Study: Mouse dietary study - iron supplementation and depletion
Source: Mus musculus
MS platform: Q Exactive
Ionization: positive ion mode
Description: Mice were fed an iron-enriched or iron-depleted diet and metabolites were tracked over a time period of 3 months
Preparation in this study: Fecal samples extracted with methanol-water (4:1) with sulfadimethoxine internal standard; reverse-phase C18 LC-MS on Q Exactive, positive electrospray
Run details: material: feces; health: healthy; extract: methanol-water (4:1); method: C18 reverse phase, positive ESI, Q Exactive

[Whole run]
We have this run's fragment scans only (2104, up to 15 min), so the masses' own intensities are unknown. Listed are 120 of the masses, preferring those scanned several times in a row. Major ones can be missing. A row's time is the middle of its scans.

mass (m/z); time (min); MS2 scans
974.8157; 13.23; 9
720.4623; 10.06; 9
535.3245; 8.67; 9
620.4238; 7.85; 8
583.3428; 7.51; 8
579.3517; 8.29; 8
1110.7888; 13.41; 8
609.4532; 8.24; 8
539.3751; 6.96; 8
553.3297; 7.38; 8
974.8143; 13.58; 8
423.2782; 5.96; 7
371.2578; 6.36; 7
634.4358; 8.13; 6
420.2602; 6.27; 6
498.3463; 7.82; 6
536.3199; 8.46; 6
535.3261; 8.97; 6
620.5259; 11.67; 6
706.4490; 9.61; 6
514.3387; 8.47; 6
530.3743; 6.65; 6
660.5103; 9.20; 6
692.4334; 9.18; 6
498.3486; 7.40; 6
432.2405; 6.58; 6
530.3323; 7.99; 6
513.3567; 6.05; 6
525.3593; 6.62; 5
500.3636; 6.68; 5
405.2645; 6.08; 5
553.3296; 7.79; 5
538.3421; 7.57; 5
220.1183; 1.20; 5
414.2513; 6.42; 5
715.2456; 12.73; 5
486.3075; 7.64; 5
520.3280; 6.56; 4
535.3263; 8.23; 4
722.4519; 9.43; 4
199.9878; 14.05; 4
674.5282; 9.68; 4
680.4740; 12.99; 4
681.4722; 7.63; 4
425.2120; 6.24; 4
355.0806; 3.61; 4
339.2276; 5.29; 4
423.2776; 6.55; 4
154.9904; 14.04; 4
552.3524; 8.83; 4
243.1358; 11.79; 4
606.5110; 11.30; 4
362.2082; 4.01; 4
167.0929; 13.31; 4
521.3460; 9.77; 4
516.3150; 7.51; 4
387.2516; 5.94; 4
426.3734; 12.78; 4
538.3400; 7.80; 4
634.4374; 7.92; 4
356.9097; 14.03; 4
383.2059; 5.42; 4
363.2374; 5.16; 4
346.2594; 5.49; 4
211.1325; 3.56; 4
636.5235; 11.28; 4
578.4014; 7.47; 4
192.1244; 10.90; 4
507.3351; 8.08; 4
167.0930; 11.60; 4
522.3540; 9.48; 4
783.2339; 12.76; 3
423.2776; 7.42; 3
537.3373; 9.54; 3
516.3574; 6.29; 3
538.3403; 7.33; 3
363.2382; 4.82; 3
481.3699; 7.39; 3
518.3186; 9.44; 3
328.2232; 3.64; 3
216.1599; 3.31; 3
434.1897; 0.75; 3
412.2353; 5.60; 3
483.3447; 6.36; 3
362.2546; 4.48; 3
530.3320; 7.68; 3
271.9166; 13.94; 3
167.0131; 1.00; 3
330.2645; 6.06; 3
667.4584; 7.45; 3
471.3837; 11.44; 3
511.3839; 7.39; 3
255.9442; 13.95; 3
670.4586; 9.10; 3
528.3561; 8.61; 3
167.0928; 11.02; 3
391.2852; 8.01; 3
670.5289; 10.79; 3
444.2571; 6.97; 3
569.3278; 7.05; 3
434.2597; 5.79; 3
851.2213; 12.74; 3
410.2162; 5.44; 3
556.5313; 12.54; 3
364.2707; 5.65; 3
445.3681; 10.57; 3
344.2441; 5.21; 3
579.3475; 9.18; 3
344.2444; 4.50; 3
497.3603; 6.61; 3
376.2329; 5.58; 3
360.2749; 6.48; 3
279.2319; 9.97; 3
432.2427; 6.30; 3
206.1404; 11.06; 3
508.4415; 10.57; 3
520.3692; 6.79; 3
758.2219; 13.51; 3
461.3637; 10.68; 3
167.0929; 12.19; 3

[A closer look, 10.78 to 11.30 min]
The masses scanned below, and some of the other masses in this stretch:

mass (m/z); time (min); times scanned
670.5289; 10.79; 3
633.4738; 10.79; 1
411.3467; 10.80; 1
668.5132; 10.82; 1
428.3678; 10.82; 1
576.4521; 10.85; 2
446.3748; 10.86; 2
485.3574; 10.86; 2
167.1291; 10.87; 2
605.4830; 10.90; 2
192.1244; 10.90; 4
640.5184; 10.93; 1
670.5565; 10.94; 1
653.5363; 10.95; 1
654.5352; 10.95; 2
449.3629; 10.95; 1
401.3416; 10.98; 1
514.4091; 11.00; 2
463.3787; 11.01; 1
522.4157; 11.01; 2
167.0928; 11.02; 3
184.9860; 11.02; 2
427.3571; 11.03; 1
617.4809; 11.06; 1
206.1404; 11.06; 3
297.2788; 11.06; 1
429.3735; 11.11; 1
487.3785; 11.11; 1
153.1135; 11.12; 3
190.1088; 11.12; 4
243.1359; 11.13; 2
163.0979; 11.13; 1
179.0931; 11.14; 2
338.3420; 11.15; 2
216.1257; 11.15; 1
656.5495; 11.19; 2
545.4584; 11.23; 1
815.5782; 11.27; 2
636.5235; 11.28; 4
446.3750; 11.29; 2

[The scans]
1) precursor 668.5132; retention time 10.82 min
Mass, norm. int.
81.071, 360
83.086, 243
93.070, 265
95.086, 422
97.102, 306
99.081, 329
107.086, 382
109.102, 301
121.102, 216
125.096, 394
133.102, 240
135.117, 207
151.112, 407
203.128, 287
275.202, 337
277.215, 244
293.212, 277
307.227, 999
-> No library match. Ranked ion formulas (unconfirmed): C38H70NO8+, score 0.24. Low-mass fragments fit 151.112 C10H15O+, 135.117 C10H15+, 133.102 C10H13+, 121.102 C9H13+, 109.102 C8H13+, 107.086 C8H11+, 99.081 C6H11O+, 97.102 C7H13+, 95.086 C7H11+, 93.070 C7H9+, 83.086 C6H11+, 81.071 C6H9+.

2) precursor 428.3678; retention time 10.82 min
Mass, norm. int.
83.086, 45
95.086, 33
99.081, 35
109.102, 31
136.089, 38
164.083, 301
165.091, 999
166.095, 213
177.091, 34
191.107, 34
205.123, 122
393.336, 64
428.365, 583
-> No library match. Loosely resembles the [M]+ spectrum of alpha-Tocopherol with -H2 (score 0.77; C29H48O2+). Formula: undetermined.

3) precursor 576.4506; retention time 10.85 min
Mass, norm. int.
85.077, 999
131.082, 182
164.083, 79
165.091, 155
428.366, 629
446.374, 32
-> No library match. Formula: undetermined. Low-mass fragments fit 131.082 C5H11N2O2+, 85.077 C4H9N2+.

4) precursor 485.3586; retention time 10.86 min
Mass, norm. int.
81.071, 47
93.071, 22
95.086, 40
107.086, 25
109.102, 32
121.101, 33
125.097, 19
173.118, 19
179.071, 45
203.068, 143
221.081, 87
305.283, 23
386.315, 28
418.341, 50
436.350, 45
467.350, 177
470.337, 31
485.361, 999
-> C29H50NaO4+; most likely C29H50O4 as [M+Na]+. No structure assigned. This scan alone may not settle the call.
Fragment ions:
  81.071: C6H9+
  93.071: C7H9+
  95.086: C7H11+
  107.086: C8H11+
  109.102: C8H13+
  121.101: C9H13+
  125.097: C8H13O+
  173.118: C9H17O3+
  179.071: C10H11O3+
  203.068: C10H12NaO3+
  305.283: C19H38NaO+ loss of C10H12O3
  467.350: C29H48NaO3+ loss of H2O
  470.337: C28H47NaO4+•
  485.361: C29H50NaO4+ precursor
Candidates for C29H50O4 [M+Na]+, with the chance of each:
  CC1=C(CCC(C)(O)CCCC(C)CCCC(C)CCCC(C)C)C(=O)C2(C)OC2(C)C1=O: 9%
  CC1=C(C)C(=O)C2(CCC(C)(O)CCCC(C)CCCC(C)CCCC(C)C)OC2(C)C1=O: 6%
  CC1=C(C)C(=O)C(CCC(C)(O)CCCC(C)CCCC(C)CCCC(C)CO)=C(C)C1=O: 5%
  something else: 80%

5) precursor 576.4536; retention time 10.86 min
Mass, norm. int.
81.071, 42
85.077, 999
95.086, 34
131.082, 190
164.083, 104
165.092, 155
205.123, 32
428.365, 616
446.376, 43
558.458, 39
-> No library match. Formula: undetermined. Low-mass fragments fit 131.082 C5H11N2O2+, 85.077 C4H9N2+.

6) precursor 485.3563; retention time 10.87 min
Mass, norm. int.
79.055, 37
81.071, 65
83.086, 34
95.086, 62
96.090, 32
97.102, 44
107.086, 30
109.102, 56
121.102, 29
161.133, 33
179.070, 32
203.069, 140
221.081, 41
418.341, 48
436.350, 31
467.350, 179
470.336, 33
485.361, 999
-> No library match. Formula: undetermined. Low-mass fragments fit 161.133 C12H17+, 121.102 C9H13+, 109.102 C8H13+, 107.086 C8H11+, 97.102 C7H13+, 95.086 C7H11+, 83.086 C6H11+, 81.071 C6H9+, 79.055 C6H7+.

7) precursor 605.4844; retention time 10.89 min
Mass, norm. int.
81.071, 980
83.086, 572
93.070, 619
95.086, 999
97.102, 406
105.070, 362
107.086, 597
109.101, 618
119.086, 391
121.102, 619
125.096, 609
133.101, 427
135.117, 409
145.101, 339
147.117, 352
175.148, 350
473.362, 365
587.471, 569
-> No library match. Ranked ion formulas (unconfirmed): C31H65N4O7+, score 0.08. Low-mass fragments fit 147.117 C11H15+, 145.101 C11H13+, 135.117 C10H15+, 133.101 C10H13+, 121.102 C9H13+, 119.086 C9H11+, 109.101 C8H13+, 107.086 C8H11+, 105.070 C8H9+, 97.102 C7H13+, 95.086 C7H11+, 93.070 C7H9+, 83.086 C6H11+, 81.071 C6H9+.

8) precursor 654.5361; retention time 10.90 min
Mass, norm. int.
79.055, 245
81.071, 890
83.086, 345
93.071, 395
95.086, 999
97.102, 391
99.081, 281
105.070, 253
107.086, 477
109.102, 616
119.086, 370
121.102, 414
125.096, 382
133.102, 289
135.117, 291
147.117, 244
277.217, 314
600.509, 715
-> Best ion formula, uncertain: C39H73O7+. What was isolated is the M+1 isotope of that ion.

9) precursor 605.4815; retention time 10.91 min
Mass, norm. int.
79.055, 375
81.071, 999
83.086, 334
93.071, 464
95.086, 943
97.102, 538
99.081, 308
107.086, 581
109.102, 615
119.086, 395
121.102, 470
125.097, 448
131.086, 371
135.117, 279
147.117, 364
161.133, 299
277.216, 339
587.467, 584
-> Best ion formula, uncertain: C37H65O6+.
Fragment ions:
  79.055: C6H7+
  81.071: C6H9+
  83.086: C6H11+
  93.071: C7H9+
  95.086: C7H11+
  97.102: C7H13+
  99.081: C6H11O+
  107.086: C8H11+
  109.102: C8H13+
  119.086: C9H11+
  121.102: C9H13+
  125.097: C8H13O+
  131.086: C10H11+
  135.117: C10H15+
  147.117: C11H15+
  161.133: C12H17+
  277.216: C18H29O2+
  587.467: C37H63O5+ loss of H2O

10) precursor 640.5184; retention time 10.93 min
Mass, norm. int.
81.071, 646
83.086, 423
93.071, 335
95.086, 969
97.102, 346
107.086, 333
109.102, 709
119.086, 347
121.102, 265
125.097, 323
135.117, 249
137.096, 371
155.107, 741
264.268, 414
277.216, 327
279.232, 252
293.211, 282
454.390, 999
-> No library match. Ranked ion formulas (unconfirmed): C37H70NO7+, score 0.21. Low-mass fragments fit 135.117 C10H15+, 125.097 C8H13O+, 121.102 C9H13+, 119.086 C9H11+, 109.102 C8H13+, 107.086 C8H11+, 97.102 C7H13+, 95.086 C7H11+, 93.071 C7H9+, 83.086 C6H11+, 81.071 C6H9+.

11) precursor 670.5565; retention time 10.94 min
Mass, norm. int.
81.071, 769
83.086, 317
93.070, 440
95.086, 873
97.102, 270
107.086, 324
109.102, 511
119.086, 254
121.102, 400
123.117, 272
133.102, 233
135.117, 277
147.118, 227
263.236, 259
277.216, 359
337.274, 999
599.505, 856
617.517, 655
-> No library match. Formula: undetermined. Low-mass fragments fit 147.118 C11H15+, 135.117 C10H15+, 133.102 C10H13+, 123.117 C9H15+, 121.102 C9H13+, 119.086 C9H11+, 109.102 C8H13+, 107.086 C8H11+, 97.102 C7H13+, 95.086 C7H11+, 93.070 C7H9+, 83.086 C6H11+, 81.071 C6H9+.

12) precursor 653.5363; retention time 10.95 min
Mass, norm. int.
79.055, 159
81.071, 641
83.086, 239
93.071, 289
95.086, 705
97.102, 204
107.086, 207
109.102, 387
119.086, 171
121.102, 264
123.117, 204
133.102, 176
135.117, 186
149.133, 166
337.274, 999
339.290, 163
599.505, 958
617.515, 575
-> Best ion formula, uncertain: C39H73O7+.
Fragment ions:
  79.055: C6H7+
  81.071: C6H9+
  83.086: C6H11+
  93.071: C7H9+
  95.086: C7H11+
  97.102: C7H13+
  107.086: C8H11+
  109.102: C8H13+
  119.086: C9H11+
  121.102: C9H13+
  123.117: C9H15+
  133.102: C10H13+
  135.117: C10H15+
  149.133: C11H17+
  337.274: C21H37O3+
  339.290: C21H39O3+
  599.505: C39H67O4+ loss of 3 H2O
  617.515: C39H69O5+ loss of 2 H2O

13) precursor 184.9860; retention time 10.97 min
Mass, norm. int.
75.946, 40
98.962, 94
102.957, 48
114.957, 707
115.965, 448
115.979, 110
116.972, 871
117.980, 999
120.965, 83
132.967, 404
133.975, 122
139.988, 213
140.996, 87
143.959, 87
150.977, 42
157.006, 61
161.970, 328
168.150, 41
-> Likely inorganic or metal-containing ion.

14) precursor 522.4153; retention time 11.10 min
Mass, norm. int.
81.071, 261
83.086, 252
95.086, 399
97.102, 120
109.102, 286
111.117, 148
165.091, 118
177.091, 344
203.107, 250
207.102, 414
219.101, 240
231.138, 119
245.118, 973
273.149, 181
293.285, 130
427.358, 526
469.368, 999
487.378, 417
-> Composition C31H56NO5+; not identified further.
Fragment ions:
  81.071: C6H9+
  83.086: C6H11+
  95.086: C7H11+
  97.102: C7H13+
  109.102: C8H13+
  111.117: C8H15+
  165.091: C10H13O2+
  177.091: C11H13O2+
  203.107: C13H15O2+
  207.102: C12H15O3+
  219.101: C13H15O3+
  231.138: C15H19O2+
  245.118: C15H17O3+
  273.149: C17H21O3+
  293.285: C20H37O+
  427.358: C29H47O2+
  469.368: C31H49O3+ loss of 2 H2O + NH3
  487.378: C31H51O4+ loss of H2O + NH3

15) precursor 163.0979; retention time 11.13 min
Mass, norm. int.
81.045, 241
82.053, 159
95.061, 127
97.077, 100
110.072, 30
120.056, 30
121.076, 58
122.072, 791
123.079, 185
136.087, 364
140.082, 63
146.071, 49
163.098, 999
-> Composition C8H11N4+; not identified further.
Fragment ions:
  81.045: C4H5N2+ loss of C4H6N2
  95.061: C5H7N2+ loss of C3H4N2
  97.077: C5H9N2+ loss of C3H2N2
  121.076: C7H9N2+ loss of CH2N2
  122.072: C6H8N3+ loss of C2H3N
  123.079: C6H9N3+•
  136.087: C7H10N3+ loss of HCN
  146.071: C8H8N3+ loss of NH3
  163.098: C8H11N4+ precursor

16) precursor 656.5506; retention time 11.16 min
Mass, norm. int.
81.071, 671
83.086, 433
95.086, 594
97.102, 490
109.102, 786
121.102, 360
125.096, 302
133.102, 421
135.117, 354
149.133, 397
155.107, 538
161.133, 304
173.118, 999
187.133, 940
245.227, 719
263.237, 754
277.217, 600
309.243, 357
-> Best ion formula, uncertain: C38H74NO7+. Another ion of the same compound would help confirm this.
Fragment ions:
  81.071: C6H9+
  83.086: C6H11+
  95.086: C7H11+
  97.102: C7H13+
  109.102: C8H13+
  121.102: C9H13+
  125.096: C8H13O+
  133.102: C10H13+
  135.117: C10H15+
  149.133: C11H17+
  155.107: C9H15O2+
  161.133: C12H17+
  173.118: C9H17O3+
  187.133: C10H19O3+
  245.227: C18H29+
  263.237: C18H31O+
  277.217: C18H29O2+
  309.243: C19H33O3+

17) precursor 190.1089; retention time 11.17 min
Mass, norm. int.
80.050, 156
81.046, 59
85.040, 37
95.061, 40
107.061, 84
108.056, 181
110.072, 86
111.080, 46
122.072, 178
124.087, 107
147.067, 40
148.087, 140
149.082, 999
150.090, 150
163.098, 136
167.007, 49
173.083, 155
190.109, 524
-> Composition C9H12N5+; not identified further.
Fragment ions:
  80.050: C5H6N+ loss of C4H6N4
  81.046: C4H5N2+ loss of C5H7N3
  107.061: C6H7N2+ loss of C3H5N3
  108.056: C5H6N3+ loss of C4H6N2
  110.072: C5H8N3+ loss of C4H4N2
  122.072: C6H8N3+ loss of C3H4N2
  124.087: C6H10N3+ loss of C3H2N2
  148.087: C8H10N3+ loss of CH2N2
  149.082: C7H9N4+ loss of C2H3N
  150.090: C7H10N4+•
  163.098: C8H11N4+ loss of HCN
  173.083: C9H9N4+ loss of NH3
  190.109: C9H12N5+ precursor

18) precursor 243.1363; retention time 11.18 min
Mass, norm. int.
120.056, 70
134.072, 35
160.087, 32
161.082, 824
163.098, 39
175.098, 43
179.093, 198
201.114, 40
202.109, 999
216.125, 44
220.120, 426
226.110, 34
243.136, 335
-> Composition C12H15N6+; not identified further. Another ion of the same compound would help confirm this.
Fragment ions:
  120.056: C6H6N3+ loss of C6H9N3
  161.082: C8H9N4+ loss of C4H6N2
  175.098: C9H11N4+ loss of C3H4N2
  202.109: C10H12N5+ loss of C2H3N
  216.125: C11H14N5+ loss of HCN
  243.136: C12H15N6+ precursor

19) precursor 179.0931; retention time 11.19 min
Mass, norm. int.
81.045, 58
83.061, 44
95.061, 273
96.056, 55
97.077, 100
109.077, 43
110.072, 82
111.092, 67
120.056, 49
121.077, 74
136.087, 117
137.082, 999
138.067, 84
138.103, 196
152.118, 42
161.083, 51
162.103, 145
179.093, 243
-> C8H11N4O+; most likely C8H10N4O as [M+H]+. No structure assigned.
Fragment ions:
  81.045: C4H5N2+ loss of C4H6N2O
  83.061: C4H7N2+ loss of C4H4N2O
  95.061: C5H7N2+ loss of C3H4N2O
  96.056: C4H6N3+ loss of C4H5NO
  97.077: C5H9N2+ loss of C3H2N2O
  109.077: C6H9N2+ loss of C2H2N2O
  110.072: C5H8N3+ loss of C3H3NO
  111.092: C6H11N2+ loss of C2N2O
  120.056: C6H6N3+ loss of C2H5NO
  121.077: C7H9N2+ loss of CH2N2O
  136.087: C7H10N3+ loss of HNCO
  137.082: C6H9N4+ loss of C2H2O
  138.067: C6H8N3O+ loss of C2H3N
  161.083: C8H9N4+ loss of H2O
  179.093: C8H11N4O+ precursor

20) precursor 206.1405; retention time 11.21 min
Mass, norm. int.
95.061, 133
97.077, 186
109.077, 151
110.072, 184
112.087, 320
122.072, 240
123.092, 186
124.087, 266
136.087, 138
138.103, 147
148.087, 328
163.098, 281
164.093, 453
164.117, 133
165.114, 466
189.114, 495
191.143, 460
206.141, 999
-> Composition C10H16N5+; not identified further.
Fragment ions:
  95.061: C5H7N2+ loss of C5H9N3
  97.077: C5H9N2+ loss of C5H7N3
  109.077: C6H9N2+ loss of C4H7N3
  110.072: C5H8N3+ loss of C5H8N2
  112.087: C5H10N3+ loss of C5H6N2
  122.072: C6H8N3+ loss of C4H8N2
  123.092: C7H11N2+ loss of C3H5N3
  124.087: C6H10N3+ loss of C4H6N2
  136.087: C7H10N3+ loss of C3H6N2
  138.103: C7H12N3+ loss of C3H4N2
  148.087: C8H10N3+ loss of C2H6N2
  163.098: C8H11N4+ loss of C2H5N
  164.093: C7H10N5+ loss of C3H6
  165.114: C8H13N4+ loss of C2H3N
  189.114: C10H13N4+ loss of NH3
  206.141: C10H16N5+ precursor

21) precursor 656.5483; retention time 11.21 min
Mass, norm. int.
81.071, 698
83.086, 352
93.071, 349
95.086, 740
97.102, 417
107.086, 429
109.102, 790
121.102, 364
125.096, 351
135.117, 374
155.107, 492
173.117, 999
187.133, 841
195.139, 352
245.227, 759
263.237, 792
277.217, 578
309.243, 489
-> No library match. Ranked ion formulas (unconfirmed): C38H74NO7+, score 0.63. If right, neutral C38H73NO7, [M+H]+. Under C38H74NO7+: peaks explained: 309.243 C19H33O3+, 277.217 C18H29O2+, 263.237 C18H31O+, 245.227 C18H29+, 195.139 C12H19O2+, 187.133 C10H19O3+, 173.117 C9H17O3+, 155.107 C9H15O2+, 135.117 C10H15+, 125.096 C8H13O+, 121.102 C9H13+, 109.102 C8H13+, 107.086 C8H11+, 97.102 C7H13+, 95.086 C7H11+, 93.071 C7H9+, 83.086 C6H11+, 81.071 C6H9+.

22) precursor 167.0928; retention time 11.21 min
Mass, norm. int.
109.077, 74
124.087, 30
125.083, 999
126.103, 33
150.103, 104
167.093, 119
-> C7H11N4O+; most likely C7H10N4O as [M+H]+. No structure assigned.
Fragment ions:
  109.077: C6H9N2+ loss of CH2N2O
  125.083: C5H9N4+ loss of C2H2O
  167.093: C7H11N4O+ precursor
Candidates for C7H10N4O [M+H]+, with the chance of each:
  CC(=O)Nc1nc(C)nc(C)n1 (in silico): 9%
  CC(=O)Nc1nnc(C)c(C)n1 (in silico): 5%
  N-(4-amino-2-methylpyrimidin-5-yl)acetamide, CC(=O)Nc1cnc(C)nc1N: 4%
  something else: 82%

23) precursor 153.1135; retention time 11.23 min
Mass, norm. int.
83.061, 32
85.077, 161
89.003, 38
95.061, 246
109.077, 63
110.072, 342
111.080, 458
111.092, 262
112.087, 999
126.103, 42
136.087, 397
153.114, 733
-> Composition C7H13N4+; not identified further.
Fragment ions:
  85.077: C4H9N2+ loss of C3H4N2
  95.061: C5H7N2+ loss of C2H6N2
  109.077: C6H9N2+ loss of CH4N2
  110.072: C5H8N3+ loss of C2H5N
  111.092: C6H11N2+ loss of CH2N2
  112.087: C5H10N3+ loss of C2H3N
  126.103: C6H12N3+ loss of HCN
  136.087: C7H10N3+ loss of NH3
  153.114: C7H13N4+ precursor

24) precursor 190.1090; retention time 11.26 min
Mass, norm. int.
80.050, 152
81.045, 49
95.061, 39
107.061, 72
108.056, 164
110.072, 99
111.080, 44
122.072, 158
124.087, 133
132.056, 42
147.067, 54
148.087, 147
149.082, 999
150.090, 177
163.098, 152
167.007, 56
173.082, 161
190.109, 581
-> Composition C9H12N5+; not identified further.
Fragment ions:
  80.050: C5H6N+ loss of C4H6N4
  81.045: C4H5N2+ loss of C5H7N3
  107.061: C6H7N2+ loss of C3H5N3
  108.056: C5H6N3+ loss of C4H6N2
  110.072: C5H8N3+ loss of C4H4N2
  122.072: C6H8N3+ loss of C3H4N2
  124.087: C6H10N3+ loss of C3H2N2
  132.056: C7H6N3+ loss of C2H6N2
  147.067: C7H7N4+ loss of C2H5N
  148.087: C8H10N3+ loss of CH2N2
  149.082: C7H9N4+ loss of C2H3N
  150.090: C7H10N4+•
  163.098: C8H11N4+ loss of HCN
  173.082: C9H9N4+ loss of NH3
  190.109: C9H12N5+ precursor

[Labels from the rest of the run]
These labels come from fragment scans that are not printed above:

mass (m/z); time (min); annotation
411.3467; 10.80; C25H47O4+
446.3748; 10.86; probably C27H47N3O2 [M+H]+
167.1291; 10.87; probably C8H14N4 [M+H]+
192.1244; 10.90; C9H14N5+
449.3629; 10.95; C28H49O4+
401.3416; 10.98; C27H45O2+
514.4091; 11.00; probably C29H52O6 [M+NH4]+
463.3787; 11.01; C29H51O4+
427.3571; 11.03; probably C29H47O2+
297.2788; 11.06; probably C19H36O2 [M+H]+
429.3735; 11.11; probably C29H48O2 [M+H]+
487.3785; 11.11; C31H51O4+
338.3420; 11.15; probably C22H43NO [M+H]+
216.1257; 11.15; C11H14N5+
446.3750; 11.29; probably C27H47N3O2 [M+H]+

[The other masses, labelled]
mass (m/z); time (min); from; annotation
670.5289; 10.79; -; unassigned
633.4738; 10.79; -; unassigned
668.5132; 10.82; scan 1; unassigned
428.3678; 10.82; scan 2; unassigned
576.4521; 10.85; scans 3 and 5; unassigned
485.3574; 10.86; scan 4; probably C29H50O4 [M+Na]+
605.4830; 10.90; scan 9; tentatively C37H65O6+
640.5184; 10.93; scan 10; unassigned
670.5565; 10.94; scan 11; unassigned
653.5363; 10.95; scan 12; tentatively C39H73O7+
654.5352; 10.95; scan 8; perhaps an isotope peak of C39H73O7+
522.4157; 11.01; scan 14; C31H56NO5+
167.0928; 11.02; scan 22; probably C7H10N4O [M+H]+
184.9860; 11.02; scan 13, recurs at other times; probably an inorganic or metal-containing ion (perhaps background, or a peak's tail)
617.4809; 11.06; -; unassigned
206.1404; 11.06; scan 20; C10H16N5+
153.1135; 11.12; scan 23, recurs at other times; C7H13N4+ (perhaps background, or a peak's tail)
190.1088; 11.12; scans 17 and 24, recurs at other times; C9H12N5+ (perhaps background, or a peak's tail)
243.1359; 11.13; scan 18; probably C12H15N6+
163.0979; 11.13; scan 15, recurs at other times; C8H11N4+ (perhaps background, or a peak's tail)
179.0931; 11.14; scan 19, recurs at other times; probably C8H10N4O [M+H]+ (perhaps background, or a peak's tail)
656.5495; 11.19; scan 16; tentatively C38H74NO7+
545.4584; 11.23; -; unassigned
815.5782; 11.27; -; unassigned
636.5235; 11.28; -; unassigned